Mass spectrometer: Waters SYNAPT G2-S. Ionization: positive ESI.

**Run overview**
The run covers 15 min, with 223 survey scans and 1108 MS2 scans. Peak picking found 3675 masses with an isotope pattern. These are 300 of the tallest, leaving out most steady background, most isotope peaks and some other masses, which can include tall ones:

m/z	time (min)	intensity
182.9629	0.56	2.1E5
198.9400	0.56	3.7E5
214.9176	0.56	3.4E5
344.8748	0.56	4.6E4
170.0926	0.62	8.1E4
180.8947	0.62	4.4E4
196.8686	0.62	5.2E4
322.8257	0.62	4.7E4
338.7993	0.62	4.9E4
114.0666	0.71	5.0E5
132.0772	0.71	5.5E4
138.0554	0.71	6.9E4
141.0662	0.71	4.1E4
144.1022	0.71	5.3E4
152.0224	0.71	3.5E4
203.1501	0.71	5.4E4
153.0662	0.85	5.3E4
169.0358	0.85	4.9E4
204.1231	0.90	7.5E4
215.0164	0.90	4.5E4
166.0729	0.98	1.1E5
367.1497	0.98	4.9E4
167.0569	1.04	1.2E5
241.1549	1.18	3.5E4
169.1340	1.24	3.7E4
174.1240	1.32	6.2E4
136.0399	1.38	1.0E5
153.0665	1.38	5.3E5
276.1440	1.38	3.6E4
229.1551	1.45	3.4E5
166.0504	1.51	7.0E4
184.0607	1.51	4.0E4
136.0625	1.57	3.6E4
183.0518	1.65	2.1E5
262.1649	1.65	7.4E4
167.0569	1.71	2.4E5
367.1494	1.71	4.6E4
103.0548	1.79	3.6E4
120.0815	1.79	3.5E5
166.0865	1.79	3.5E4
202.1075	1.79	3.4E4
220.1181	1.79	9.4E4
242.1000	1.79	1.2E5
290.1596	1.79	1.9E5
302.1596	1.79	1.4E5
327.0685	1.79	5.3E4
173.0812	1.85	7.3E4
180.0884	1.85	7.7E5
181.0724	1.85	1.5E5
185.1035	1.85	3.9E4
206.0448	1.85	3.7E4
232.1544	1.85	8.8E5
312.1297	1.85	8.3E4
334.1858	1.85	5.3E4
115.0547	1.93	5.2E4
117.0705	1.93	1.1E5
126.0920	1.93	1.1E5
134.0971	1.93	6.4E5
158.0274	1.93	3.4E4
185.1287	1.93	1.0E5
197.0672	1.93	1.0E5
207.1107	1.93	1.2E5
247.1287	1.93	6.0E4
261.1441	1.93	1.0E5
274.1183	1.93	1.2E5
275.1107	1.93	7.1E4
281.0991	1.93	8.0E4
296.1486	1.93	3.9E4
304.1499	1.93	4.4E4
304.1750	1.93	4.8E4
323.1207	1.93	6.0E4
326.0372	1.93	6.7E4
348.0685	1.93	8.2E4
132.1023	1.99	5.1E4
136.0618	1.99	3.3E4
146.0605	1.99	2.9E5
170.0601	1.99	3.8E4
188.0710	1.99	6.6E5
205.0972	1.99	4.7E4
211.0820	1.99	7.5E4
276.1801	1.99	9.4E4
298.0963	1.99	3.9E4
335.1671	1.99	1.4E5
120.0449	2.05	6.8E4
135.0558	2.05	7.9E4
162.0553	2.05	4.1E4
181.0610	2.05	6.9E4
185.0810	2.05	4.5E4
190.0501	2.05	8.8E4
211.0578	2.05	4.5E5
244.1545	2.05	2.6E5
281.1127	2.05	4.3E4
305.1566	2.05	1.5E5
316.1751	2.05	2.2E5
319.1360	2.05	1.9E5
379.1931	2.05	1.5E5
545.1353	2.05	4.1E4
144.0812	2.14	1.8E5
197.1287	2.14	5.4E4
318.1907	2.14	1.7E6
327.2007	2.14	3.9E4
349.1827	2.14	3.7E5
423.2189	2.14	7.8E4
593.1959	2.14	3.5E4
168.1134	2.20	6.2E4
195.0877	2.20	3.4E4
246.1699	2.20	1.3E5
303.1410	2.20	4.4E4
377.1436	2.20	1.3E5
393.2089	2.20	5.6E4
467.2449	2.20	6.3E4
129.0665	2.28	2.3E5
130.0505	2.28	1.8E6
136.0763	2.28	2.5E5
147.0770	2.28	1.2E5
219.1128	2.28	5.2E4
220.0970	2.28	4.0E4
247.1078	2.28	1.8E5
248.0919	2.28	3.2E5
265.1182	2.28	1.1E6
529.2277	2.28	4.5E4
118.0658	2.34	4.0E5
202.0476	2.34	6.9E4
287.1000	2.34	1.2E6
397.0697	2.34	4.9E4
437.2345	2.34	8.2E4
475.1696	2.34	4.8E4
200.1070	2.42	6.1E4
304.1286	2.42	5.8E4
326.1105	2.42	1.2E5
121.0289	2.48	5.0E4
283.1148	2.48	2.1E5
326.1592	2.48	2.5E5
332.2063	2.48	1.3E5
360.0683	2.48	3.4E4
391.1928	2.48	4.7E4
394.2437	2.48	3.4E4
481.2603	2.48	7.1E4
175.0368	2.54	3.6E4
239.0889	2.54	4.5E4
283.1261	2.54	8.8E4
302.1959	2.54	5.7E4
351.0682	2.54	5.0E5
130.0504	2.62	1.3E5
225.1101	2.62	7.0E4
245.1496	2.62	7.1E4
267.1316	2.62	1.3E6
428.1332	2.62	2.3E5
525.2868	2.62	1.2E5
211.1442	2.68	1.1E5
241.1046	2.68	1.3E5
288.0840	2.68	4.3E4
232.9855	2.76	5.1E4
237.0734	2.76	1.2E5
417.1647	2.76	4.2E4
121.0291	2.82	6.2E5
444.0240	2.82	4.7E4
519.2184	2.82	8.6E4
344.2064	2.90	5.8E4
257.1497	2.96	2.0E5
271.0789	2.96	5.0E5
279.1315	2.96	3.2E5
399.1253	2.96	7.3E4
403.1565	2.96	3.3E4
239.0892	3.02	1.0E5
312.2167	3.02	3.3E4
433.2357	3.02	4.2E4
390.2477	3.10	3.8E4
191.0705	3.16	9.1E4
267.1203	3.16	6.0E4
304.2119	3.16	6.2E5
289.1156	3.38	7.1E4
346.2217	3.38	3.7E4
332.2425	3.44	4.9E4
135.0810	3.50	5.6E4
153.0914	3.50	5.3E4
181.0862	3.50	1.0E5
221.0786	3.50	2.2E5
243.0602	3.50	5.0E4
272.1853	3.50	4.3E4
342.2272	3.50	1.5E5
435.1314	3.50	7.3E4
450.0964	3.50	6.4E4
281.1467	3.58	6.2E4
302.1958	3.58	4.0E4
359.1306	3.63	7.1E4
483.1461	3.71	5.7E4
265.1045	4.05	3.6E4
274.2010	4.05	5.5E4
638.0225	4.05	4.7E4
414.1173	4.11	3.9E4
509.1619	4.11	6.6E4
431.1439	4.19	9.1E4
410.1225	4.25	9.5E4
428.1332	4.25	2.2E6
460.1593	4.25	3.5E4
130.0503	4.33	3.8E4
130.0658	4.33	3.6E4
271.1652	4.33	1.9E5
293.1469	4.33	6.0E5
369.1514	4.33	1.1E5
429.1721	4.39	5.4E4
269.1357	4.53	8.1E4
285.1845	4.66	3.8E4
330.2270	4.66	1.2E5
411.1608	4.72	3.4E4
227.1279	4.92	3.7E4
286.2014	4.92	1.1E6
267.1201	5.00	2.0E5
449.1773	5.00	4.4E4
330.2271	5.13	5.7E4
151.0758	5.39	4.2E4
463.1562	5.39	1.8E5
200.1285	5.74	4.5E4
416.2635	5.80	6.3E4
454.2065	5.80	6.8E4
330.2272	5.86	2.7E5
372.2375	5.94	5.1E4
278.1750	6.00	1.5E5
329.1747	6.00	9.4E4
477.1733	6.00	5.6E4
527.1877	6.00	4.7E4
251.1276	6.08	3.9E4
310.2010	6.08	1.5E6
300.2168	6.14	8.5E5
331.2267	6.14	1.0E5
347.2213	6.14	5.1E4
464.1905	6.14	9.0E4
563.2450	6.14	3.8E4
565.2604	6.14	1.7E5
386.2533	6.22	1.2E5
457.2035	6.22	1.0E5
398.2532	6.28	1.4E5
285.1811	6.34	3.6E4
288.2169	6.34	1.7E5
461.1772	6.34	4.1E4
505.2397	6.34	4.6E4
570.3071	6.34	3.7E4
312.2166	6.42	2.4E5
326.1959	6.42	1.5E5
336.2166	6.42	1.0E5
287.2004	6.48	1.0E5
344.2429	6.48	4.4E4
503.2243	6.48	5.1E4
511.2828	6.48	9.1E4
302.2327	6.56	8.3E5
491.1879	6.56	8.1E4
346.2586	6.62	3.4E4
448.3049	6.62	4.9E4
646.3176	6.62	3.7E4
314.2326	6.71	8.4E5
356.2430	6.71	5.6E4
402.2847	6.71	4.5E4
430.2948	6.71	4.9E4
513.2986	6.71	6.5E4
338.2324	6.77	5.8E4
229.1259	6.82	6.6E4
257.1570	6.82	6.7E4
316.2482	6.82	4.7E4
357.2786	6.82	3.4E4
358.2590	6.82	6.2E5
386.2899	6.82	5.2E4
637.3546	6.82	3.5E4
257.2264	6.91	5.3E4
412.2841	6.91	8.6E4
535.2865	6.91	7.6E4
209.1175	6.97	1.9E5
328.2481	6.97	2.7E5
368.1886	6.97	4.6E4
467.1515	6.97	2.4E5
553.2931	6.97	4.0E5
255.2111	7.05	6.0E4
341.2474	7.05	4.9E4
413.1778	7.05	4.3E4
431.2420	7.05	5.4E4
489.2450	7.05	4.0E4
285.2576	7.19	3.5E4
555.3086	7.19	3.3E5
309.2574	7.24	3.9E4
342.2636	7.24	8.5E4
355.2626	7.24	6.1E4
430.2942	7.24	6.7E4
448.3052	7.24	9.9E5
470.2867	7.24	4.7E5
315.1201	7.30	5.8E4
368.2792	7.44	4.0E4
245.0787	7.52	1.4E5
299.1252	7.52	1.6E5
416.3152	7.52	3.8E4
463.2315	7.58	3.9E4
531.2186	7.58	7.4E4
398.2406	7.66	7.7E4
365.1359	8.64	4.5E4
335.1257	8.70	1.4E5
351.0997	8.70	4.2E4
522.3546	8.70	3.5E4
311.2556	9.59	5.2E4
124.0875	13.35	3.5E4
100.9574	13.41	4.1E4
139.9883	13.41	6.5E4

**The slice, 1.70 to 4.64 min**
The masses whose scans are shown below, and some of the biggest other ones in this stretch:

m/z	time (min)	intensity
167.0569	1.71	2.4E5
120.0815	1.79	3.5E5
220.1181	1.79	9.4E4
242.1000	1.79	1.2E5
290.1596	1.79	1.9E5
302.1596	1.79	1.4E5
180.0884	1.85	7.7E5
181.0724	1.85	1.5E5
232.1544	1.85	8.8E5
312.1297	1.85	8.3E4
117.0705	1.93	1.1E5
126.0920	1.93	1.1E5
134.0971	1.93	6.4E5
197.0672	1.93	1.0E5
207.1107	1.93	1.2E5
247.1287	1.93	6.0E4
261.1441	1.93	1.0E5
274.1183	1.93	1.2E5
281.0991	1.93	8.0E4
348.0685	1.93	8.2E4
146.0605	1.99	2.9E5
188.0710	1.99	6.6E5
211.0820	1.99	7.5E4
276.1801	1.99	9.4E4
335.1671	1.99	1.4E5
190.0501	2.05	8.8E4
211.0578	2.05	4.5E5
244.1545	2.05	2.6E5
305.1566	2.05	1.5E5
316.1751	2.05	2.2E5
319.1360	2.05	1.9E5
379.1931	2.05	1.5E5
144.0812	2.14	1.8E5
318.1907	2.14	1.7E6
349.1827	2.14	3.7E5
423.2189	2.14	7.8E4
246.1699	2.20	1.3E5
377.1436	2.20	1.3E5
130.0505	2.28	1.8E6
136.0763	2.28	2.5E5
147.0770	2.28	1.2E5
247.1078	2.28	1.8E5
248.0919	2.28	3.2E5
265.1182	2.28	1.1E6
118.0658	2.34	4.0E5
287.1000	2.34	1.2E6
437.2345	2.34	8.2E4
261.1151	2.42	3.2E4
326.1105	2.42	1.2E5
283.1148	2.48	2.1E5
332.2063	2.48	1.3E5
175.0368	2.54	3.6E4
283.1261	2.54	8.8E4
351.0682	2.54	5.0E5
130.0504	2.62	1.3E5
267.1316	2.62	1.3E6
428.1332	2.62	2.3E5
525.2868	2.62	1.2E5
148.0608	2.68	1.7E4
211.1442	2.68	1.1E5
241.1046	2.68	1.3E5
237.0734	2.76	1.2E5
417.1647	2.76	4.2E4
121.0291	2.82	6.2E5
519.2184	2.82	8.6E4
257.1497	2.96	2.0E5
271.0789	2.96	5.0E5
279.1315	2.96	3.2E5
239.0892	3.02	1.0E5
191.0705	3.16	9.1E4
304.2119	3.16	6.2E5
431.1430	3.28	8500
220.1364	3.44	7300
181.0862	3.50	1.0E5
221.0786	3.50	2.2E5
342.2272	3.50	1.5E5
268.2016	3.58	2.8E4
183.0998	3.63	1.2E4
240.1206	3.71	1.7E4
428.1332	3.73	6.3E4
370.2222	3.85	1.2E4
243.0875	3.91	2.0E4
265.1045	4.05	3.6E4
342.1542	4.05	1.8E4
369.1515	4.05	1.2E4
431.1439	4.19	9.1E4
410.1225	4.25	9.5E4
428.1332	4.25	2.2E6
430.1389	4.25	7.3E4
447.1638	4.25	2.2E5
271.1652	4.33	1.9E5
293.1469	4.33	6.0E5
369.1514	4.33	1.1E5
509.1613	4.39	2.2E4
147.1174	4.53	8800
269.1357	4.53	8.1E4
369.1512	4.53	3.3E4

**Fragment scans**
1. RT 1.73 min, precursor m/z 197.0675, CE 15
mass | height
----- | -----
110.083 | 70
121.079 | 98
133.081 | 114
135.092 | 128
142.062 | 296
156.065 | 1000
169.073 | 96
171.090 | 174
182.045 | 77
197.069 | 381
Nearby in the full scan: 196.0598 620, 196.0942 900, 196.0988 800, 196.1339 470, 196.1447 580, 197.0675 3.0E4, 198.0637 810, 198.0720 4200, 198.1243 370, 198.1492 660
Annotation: Ion formula probably C7H9N4O3+. A better scan would help confirm this. (p = 0.88).
Ranked candidates for C7H8N4O3 [M+H]+: 1,3-dimethyluric acid, Cn1c(=O)c2[nH]c(=O)[nH]c2n(C)c1=O: 0.26; 1,9-dimethyluric acid, Cn1c(=O)[nH]c2c([nH]c(=O)n2C)c1=O: 0.11; 1,7-dimethyluric acid, Cn1c(=O)[nH]c2[nH]c(=O)n(C)c2c1=O: 0.08; something else: 0.55
Peak formulas, by exact mass: 142.062: C5H8N3O2+ (loss of C2HNO); 169.073: C6H9N4O2+ (loss of CO); 197.069: C7H9N4O3+ (precursor)

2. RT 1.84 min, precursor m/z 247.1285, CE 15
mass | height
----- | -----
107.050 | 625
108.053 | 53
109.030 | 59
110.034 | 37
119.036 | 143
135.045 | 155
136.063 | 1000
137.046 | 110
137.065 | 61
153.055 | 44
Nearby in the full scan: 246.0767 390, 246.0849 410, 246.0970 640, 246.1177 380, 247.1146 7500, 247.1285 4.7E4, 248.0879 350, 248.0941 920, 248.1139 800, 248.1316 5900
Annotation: Ion formula probably C10H19N2O5+. A better scan would help confirm this. (p = 0.69).
Peak formulas, by exact mass: 107.050: C7H7O+; 109.030: C6H5O2+; 135.045: C8H7O2+; 153.055: C8H9O3+

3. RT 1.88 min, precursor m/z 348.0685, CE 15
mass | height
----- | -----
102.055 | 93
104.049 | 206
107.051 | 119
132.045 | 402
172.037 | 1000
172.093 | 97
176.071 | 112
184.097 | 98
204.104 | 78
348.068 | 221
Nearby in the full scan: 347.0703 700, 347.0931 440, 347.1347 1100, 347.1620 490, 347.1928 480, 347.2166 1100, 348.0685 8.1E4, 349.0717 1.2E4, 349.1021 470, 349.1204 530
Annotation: C14H15NNaO8+; most likely C14H15NO8 as [M+Na]+. No structure assigned. (p = 0.72). Likely class: Organooxygen compounds. A better scan would help confirm this.
Peak formulas, by exact mass: 102.055: C4H8NO2+; 104.049: C7H6N+; 132.045: C8H6NO+; 172.037: C8H7NNaO2+; 176.071: C10H10NO2+; 348.068: C14H15NNaO8+ (precursor)

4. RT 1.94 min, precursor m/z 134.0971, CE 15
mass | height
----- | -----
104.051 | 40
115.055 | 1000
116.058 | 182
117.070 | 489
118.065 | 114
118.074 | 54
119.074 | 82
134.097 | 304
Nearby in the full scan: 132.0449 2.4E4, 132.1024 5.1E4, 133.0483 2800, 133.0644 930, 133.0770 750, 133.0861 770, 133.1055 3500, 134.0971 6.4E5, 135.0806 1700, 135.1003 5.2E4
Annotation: C9H12N+; most likely C9H11N as [M+H]+. No structure assigned. Some main peaks are unassigned, so the spectrum may be mixed.

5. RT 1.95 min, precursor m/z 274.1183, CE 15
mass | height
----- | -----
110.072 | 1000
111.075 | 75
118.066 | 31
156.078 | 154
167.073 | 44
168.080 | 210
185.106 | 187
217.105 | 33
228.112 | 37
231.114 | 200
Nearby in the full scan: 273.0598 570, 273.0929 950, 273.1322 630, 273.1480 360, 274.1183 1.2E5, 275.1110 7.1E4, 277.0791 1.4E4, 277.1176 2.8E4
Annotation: C14H16N3O3+; most likely C14H15N3O3 as [M+H]+. No structure assigned. (p = 0.95). Likely class: Carboxylic acids and derivatives.
Ranked candidates for C14H15N3O3 [M+H]+: O=C(Cc1ccccc1)NC(Cc1cnc[nH]1)C(=O)O: 0.15; something else: 0.85
Peak formulas, by exact mass: 110.072: C5H8N3+; 156.078: C6H10N3O2+; 168.080: C12H10N+; 185.106: C12H13N2+ (loss of C2H3NO3); 231.114: C13H15N2O2+ (loss of HNCO)

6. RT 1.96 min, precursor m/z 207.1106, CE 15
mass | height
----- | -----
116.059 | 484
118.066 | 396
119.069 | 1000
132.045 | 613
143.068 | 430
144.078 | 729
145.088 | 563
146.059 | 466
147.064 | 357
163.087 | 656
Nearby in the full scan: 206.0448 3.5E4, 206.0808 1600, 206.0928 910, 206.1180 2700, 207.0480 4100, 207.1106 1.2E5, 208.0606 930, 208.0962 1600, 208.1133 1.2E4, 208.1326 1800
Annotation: Ion formula probably C9H16N2NaO2+. This ion alone may not settle the call.

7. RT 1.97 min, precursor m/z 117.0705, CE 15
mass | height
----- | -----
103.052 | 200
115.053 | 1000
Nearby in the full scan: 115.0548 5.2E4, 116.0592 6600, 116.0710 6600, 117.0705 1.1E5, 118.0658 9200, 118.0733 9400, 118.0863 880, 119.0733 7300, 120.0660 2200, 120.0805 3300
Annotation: Appears at about the same time as scan 4, and the two masses fit one molecule, C9H11N, as [M+H]+ there and [M+H-NH3]+ here. The ion is then C9H9+.

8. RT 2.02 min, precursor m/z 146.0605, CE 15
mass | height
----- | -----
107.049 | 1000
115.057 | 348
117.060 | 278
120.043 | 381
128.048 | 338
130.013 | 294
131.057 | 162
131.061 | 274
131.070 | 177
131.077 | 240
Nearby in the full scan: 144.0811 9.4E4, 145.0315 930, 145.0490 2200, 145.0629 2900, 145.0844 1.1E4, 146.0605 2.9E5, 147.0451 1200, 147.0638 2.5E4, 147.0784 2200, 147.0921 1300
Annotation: Ion formula probably C9H8NO+. Some main peaks are unassigned, so the spectrum may be mixed.

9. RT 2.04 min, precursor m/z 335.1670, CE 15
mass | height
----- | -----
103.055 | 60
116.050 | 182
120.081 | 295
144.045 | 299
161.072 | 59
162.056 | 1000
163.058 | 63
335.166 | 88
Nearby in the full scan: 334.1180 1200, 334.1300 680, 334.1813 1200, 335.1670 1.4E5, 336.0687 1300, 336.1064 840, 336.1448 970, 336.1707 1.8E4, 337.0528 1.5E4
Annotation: Fragments with one fitting formula: 120.081 C8H10N+, 116.050 C8H6N+, 103.055 C8H7+. Often a marker: 120.081 (phenylalanine immonium); isomers are possible.

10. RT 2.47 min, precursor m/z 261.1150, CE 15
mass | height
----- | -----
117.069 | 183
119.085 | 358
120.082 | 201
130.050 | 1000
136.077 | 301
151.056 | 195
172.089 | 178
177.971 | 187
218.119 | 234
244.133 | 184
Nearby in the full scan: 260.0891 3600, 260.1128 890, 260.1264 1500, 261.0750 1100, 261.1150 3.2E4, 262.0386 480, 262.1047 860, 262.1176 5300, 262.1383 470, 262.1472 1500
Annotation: Fragments with one fitting formula: 120.082 C8H10N+, 119.085 C9H11+. Often a marker: 120.082 (phenylalanine immonium); isomers are possible.

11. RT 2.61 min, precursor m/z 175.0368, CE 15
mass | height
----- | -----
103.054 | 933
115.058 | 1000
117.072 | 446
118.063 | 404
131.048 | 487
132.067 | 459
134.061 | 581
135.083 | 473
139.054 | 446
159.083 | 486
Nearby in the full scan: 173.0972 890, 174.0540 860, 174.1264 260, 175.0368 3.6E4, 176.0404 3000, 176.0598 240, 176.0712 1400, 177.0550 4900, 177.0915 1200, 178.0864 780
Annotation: The ion is C8H8NaO3+. This ion alone may not settle the call. Some main peaks are unassigned, so the spectrum may be mixed.

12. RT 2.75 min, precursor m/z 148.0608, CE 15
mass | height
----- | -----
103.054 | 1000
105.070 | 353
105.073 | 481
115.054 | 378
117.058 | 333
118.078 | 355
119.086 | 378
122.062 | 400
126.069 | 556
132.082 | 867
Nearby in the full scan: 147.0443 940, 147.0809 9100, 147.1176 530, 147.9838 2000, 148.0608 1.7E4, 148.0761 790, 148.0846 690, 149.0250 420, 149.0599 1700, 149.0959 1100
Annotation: Ion formula probably C5H10NO4+. This ion alone may not settle the call. Some main peaks are unassigned, so the spectrum may be mixed.

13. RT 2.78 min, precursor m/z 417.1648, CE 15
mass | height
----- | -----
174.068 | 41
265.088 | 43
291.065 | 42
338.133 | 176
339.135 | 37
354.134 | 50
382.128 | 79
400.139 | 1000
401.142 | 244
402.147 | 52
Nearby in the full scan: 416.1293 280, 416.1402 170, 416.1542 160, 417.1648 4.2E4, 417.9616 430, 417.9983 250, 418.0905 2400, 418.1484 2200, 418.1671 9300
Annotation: Mass differences fit NH3 to 400.139. Tentative formulas, best first: C19H24F3N2O5+ 0.16; C19H26N2NaO7+ 0.10.

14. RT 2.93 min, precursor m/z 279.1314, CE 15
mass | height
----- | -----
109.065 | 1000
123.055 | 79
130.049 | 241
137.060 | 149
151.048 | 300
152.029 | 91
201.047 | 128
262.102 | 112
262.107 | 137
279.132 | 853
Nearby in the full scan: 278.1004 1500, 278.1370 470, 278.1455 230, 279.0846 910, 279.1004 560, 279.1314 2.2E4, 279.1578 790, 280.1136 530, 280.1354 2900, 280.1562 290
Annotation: C12H20N2NaO4+; most likely C12H20N2O4 as [M+Na]+. No structure assigned. (p = 0.95).
Peak formulas, by exact mass: 109.065: C7H9O+; 123.055: C6H7N2O+; 130.049: C5H8NO3+; 137.060: C8H9O2+; 151.048: C5H8N2NaO2+; 262.107: C12H17NNaO4+ (loss of NH3); 279.132: C12H20N2NaO4+ (precursor)

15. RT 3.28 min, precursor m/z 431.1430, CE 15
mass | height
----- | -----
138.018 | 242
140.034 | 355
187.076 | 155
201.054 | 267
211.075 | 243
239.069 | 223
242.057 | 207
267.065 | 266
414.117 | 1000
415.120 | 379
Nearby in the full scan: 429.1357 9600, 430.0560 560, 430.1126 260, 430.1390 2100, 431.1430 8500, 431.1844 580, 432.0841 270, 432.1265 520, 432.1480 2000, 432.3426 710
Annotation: Probably not a sample metabolite as such: calcium adduct ion, CaC17H29NO9+. (p = 0.54)

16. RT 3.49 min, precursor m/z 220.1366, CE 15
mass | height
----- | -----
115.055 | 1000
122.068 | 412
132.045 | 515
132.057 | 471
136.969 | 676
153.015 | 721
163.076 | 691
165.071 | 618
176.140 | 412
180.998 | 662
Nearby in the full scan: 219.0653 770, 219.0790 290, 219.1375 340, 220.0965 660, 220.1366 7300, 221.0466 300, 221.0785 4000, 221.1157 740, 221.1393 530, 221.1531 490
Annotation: No confident match or formula.

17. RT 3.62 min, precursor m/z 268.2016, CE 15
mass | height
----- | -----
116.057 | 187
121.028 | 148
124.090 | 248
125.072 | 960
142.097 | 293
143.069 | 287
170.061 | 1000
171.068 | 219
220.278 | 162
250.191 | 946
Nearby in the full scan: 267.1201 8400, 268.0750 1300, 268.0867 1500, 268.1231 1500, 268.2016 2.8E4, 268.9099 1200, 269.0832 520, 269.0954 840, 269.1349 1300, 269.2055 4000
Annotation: Mass differences fit H2O to 250.191. Fragments with one fitting formula: 125.072 C6H9N2O+.

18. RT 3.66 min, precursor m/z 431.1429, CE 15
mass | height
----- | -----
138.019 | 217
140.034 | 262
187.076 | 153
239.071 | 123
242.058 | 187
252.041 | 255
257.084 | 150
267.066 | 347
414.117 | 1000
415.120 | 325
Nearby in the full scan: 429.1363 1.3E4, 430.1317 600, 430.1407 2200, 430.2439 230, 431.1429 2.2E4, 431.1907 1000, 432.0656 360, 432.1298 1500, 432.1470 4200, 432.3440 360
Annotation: Probably not a sample metabolite as such: calcium adduct ion, CaC17H29NO9+. (p = 0.54)

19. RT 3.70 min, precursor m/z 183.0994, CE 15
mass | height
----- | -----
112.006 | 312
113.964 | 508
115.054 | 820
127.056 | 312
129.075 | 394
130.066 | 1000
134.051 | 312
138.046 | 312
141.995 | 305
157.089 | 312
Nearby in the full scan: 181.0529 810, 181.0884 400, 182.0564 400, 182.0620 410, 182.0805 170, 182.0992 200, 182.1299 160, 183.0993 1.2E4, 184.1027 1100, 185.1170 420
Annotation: Unknown.

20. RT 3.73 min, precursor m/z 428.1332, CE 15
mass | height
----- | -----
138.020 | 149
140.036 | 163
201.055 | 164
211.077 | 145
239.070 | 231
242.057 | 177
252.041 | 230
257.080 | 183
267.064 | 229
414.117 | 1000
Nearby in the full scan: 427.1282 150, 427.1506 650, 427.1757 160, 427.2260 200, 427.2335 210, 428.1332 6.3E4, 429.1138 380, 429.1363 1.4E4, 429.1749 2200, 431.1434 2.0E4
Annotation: Tentative formulas, best first: C17H22N3O10+ 0.12.

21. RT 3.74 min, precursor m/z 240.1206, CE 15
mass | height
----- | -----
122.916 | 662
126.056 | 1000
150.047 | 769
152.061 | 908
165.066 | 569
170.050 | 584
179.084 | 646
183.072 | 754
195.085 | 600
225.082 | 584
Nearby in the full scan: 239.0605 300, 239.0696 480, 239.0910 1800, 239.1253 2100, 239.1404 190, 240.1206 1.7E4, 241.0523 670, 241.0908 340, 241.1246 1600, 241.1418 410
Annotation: Not annotated.

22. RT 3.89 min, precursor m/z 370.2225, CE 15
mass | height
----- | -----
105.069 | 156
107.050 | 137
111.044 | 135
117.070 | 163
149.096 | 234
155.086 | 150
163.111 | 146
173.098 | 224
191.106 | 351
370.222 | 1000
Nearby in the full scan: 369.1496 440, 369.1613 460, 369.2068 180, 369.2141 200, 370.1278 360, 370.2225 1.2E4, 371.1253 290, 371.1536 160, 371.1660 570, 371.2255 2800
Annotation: Fragments with one fitting formula: 155.086 C12H11+, 117.070 C9H9+, 107.050 C7H7O+.

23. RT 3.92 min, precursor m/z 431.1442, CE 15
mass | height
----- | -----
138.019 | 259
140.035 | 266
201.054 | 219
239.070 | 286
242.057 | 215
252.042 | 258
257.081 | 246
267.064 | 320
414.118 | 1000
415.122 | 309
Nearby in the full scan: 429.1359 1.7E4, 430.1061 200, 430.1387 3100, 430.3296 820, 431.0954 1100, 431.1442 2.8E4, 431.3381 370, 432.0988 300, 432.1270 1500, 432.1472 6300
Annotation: Probably not a sample metabolite as such: calcium adduct ion, CaC17H29NO9+. (p = 0.54)

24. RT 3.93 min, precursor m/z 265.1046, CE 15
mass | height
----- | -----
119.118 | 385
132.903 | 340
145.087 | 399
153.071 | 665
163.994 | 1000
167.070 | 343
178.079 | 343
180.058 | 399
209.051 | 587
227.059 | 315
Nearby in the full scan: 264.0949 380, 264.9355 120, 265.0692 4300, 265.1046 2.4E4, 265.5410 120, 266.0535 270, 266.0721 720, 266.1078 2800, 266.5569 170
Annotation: Fragments with one fitting formula: 119.118 C5H15N2O+.

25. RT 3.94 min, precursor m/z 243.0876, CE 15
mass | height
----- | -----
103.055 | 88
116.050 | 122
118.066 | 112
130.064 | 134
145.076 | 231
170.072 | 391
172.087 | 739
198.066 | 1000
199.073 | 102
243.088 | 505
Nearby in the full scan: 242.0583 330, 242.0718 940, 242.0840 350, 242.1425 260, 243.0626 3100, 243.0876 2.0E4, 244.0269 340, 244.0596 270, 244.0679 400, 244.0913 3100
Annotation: Formula C12H10N4O2, ion [M+H]+. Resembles lumichrome (Cc1cc2nc3[nH]c(=O)[nH]c(=O)c3nc2cc1C) but not peak for peak; possibly an isomer.
Peak formulas, by exact mass: 103.055: C8H7+; 116.050: C8H6N+; 118.066: C8H8N+; 130.064: C9H8N+; 145.076: C9H9N2+ (loss of C3H2N2O2); 170.072: C10H8N3+ (loss of C2H3NO2); 172.087: C10H10N3+ (loss of C2HNO2); 198.066: C11H8N3O+ (loss of CH3NO); 243.088: C12H11N4O2+ (precursor)

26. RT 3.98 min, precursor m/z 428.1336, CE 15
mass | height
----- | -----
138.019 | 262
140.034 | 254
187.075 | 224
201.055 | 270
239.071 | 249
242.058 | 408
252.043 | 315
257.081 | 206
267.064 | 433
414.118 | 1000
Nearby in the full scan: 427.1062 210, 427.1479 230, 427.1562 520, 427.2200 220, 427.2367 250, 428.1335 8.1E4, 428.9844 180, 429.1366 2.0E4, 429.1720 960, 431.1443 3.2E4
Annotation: Not annotated.

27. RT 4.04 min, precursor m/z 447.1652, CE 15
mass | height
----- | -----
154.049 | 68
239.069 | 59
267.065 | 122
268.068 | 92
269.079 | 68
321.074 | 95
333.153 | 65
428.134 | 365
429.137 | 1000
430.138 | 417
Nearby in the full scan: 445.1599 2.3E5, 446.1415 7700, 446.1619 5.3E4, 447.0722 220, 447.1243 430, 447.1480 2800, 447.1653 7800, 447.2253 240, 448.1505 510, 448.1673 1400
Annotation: Likely metal adduct ion. (p = 0.53)

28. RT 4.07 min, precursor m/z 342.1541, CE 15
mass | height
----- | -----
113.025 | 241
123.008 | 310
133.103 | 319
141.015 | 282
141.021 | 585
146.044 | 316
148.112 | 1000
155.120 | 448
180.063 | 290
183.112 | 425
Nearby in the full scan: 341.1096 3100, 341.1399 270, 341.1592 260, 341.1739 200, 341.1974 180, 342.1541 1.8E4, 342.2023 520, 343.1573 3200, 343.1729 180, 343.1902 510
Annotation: Fragments with one fitting formula: 148.112 C10H14N+, 133.103 C10H13+.

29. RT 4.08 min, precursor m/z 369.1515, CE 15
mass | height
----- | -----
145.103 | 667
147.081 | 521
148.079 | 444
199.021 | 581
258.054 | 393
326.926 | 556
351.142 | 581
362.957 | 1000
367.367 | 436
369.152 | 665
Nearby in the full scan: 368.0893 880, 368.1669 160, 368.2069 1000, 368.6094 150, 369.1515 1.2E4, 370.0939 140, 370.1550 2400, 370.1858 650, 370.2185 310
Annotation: Ion formula probably C16H26NaO8+. A better scan would help confirm this. Some main peaks are unassigned, so the spectrum may be mixed.

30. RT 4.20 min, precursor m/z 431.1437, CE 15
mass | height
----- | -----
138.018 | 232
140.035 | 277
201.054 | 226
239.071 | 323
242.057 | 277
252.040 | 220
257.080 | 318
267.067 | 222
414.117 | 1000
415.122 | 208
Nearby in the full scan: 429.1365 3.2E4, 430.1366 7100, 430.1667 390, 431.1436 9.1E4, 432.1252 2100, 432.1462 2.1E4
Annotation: Probably not a sample metabolite as such: calcium adduct ion, CaC17H29NO9+. (p = 0.54)

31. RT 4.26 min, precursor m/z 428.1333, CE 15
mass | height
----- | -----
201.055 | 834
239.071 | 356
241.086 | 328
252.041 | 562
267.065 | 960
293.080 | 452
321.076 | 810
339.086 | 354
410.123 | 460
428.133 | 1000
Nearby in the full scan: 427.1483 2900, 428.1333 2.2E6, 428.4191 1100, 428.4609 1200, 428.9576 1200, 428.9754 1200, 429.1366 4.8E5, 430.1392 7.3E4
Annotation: Ion formula probably C22H22NO8+. (p = 0.74).
Ranked candidates for C22H21NO8 [M+H]+: COc1ccc(C=C2Oc3cc(OCC(=O)NC(C(=O)O)C(C)O)ccc3C2=O)cc1: 0.16; COc1cccc(C=C2Oc3cc(OCC(=O)NC(C(=O)O)C(C)O)ccc3C2=O)c1: 0.07; something else: 0.77
Peak formulas, by exact mass: 201.055: C12H9O3+; 239.071: C15H11O3+; 241.086: C15H13O3+; 267.065: C16H11O4+; 293.080: C18H13O4+; 321.076: C19H13O5+; 339.086: C19H15O6+ (loss of C3H7NO2); 410.123: C22H20NO7+ (loss of H2O); 428.133: C22H22NO8+ (precursor)

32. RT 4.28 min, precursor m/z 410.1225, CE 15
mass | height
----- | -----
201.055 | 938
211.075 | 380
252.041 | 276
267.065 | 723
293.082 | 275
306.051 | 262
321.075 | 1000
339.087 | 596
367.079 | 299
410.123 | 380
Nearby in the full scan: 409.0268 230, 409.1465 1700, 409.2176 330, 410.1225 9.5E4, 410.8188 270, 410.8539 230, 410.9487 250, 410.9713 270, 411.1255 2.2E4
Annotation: Comes out with scan 31, whose fragments include this mass, so it may be a piece formed before the scan. From this scan alone: Ion formula probably C22H20NO7+. This ion alone may not settle the call. (p = 0.73).
Peak formulas, by exact mass: 201.055: C12H9O3+; 211.075: C14H11O2+; 267.065: C16H11O4+; 293.082: C18H13O4+; 321.075: C19H13O5+ (loss of C3H7NO2); 339.087: C19H15O6+ (loss of C3H5NO); 367.079: C20H15O7+ (loss of C2H5N); 410.123: C22H20NO7+ (precursor)

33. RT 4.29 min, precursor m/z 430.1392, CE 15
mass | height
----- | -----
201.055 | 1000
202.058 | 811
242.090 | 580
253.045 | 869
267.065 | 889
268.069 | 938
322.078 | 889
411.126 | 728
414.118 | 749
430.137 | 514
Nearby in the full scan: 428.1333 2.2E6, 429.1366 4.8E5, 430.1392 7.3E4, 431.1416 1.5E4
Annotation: Not annotated.

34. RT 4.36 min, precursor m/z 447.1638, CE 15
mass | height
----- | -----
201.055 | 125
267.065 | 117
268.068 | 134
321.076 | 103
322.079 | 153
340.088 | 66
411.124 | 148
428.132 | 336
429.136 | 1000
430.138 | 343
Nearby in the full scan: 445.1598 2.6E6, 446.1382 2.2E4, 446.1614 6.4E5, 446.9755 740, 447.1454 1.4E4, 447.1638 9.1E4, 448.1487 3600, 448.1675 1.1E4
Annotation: Likely metal adduct ion. (p = 0.53)

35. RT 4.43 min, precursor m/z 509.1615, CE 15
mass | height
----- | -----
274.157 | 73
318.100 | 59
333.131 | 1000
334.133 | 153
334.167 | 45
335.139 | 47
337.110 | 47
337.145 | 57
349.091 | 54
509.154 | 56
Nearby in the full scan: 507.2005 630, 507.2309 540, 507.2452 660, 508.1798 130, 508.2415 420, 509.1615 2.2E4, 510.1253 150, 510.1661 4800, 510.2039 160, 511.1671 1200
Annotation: Ion formula probably C22H30NaO12+. A better scan would help confirm this. (p = 0.72).
Peak formulas, by exact mass: 333.131: C16H22NaO6+

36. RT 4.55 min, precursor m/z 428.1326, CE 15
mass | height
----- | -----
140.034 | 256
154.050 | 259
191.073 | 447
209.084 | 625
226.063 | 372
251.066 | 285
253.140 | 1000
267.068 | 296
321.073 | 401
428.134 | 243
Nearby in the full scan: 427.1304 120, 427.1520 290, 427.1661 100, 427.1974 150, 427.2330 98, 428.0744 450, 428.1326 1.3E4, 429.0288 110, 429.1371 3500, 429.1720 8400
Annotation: Tentative formulas, best first: C14H26N3O10S+ 0.11.

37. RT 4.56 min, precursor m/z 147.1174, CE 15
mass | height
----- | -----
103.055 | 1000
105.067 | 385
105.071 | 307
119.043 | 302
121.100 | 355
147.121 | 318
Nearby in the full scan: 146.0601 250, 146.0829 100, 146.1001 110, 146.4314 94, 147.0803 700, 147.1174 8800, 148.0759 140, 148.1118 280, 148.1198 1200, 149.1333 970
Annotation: The ion is C11H15+. (p = 0.91).
Peak formulas, by exact mass: 103.055: C8H7+ (loss of C3H8); 105.071: C8H9+ (loss of C3H6); 121.100: C9H13+ (loss of C2H2)

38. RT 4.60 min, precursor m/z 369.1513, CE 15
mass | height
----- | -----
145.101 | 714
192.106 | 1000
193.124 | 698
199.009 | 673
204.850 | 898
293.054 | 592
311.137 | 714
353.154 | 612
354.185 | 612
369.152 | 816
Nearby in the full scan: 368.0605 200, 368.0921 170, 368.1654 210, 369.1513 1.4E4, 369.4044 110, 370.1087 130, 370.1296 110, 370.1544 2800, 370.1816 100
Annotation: Ion formula probably C16H26NaO8+. A better scan would help confirm this. Some main peaks are unassigned, so the spectrum may be mixed.

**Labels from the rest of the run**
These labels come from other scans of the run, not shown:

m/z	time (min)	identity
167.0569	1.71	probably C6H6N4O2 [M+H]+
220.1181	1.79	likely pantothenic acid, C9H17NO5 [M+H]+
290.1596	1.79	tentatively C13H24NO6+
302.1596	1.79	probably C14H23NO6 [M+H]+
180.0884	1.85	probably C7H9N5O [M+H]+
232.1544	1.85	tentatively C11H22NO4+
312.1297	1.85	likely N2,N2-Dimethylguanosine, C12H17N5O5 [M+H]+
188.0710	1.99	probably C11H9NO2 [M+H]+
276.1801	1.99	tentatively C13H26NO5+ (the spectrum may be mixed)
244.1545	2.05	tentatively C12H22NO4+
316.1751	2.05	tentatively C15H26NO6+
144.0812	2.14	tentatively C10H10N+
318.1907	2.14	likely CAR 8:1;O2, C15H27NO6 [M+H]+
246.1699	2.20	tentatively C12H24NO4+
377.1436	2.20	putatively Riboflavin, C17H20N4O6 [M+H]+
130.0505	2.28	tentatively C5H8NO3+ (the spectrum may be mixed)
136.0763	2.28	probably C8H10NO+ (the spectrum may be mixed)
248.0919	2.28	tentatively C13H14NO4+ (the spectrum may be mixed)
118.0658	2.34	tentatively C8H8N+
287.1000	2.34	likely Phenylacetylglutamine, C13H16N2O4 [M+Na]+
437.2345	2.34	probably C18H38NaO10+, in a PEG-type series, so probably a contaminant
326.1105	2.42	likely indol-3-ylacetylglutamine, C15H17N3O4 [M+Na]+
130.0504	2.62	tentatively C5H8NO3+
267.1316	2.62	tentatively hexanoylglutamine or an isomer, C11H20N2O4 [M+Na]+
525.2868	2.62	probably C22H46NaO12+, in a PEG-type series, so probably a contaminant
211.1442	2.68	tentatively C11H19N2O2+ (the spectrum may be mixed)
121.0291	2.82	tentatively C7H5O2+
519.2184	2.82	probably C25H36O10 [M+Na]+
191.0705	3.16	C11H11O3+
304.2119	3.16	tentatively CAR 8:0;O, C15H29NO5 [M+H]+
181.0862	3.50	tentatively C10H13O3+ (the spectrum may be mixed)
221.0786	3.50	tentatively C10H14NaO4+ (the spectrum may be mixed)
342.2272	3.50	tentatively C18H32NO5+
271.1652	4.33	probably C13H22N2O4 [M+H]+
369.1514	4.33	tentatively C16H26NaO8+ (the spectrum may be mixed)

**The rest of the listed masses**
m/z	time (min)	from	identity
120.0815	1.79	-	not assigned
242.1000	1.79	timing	probably [M+Na]+ of the molecule that gives 220.1181 (likely pantothenic acid)
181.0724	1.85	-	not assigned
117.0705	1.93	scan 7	tentatively C9H9+
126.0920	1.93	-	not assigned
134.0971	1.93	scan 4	probably C9H11N [M+H]+ (the spectrum may be mixed)
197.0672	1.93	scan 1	tentatively C7H9N4O3+
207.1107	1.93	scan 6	tentatively C9H16N2NaO2+
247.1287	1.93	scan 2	tentatively C10H19N2O5+
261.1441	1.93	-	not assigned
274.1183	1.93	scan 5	probably C14H15N3O3 [M+H]+
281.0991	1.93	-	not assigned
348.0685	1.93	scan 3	probably C14H15NO8 [M+Na]+
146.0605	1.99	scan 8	tentatively C9H8NO+ (the spectrum may be mixed)
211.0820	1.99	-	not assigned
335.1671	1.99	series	probably a PEG-type polymer or detergent, one of a series 44.026 Da apart in neutral mass
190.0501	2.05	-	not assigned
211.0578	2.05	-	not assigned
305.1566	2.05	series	probably a PEG-type polymer or detergent, one of a series 44.026 Da apart in neutral mass
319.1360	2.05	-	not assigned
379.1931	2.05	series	probably a PEG-type polymer or detergent, one of a series 44.026 Da apart in neutral mass
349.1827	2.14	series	probably a PEG-type polymer or detergent, one of a series 44.026 Da apart in neutral mass
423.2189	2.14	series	probably a PEG-type polymer or detergent, one of a series 44.026 Da apart in neutral mass
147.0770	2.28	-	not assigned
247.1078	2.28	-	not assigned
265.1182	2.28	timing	probably [M+H]+ of the molecule that gives 287.1000 (likely Phenylacetylglutamine)
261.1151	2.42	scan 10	not assigned
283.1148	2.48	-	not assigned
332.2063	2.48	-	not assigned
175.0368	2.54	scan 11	probably C8H8NaO3+ (the spectrum may be mixed)
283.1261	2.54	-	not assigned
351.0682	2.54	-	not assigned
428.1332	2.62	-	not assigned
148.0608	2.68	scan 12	tentatively C5H10NO4+ (the spectrum may be mixed)
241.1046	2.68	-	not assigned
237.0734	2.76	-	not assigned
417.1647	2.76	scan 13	not assigned
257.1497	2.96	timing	probably [M+H]+ of the molecule that gives 279.1315 (C12H20N2O4)
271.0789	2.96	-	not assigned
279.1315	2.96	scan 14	probably C12H20N2O4 [M+Na]+
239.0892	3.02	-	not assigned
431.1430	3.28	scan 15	probably a calcium adduct ion
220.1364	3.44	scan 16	not assigned
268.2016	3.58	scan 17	not assigned
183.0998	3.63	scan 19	not assigned
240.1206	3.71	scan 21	not assigned
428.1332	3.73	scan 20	not assigned
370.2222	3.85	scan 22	not assigned
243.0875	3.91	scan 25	tentatively lumichrome or an isomer, C12H10N4O2 [M+H]+
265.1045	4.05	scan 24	not assigned
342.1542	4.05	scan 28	not assigned
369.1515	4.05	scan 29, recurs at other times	tentatively C16H26NaO8+ (the spectrum may be mixed) (perhaps background, or a peak's tail)
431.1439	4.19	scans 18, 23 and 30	probably a calcium adduct ion
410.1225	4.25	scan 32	tentatively C22H20NO7+
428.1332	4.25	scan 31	tentatively C22H22NO8+
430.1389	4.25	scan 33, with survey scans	probably an isotope peak of 428.1332
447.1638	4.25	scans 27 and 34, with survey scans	probably an isotope peak of 445.1601
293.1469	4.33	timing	probably [M+Na]+ of the molecule that gives 271.1652 (C13H22N2O4)
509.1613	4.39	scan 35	tentatively C22H30NaO12+
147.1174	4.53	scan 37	C11H15+
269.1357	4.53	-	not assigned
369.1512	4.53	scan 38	tentatively C16H26NaO8+ (the spectrum may be mixed)

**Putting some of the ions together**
- At 1.79 min, 2 masses probably come from one molecule, likely pantothenic acid (C9H17NO5): 220.1181 [M+H]+ and 242.1000 [M+Na]+.
- At 2.34 min, 2 masses probably come from one molecule, likely Phenylacetylglutamine (C13H16N2O4): 287.1000 [M+Na]+ and 265.1182 [M+H]+.
- At 2.96 min, 2 masses probably come from one molecule, C12H20N2O4: 279.1315 [M+Na]+ and 257.1497 [M+H]+.
- At 4.33 min, 2 masses probably come from one molecule, C13H22N2O4: 271.1652 [M+H]+ and 293.1469 [M+Na]+.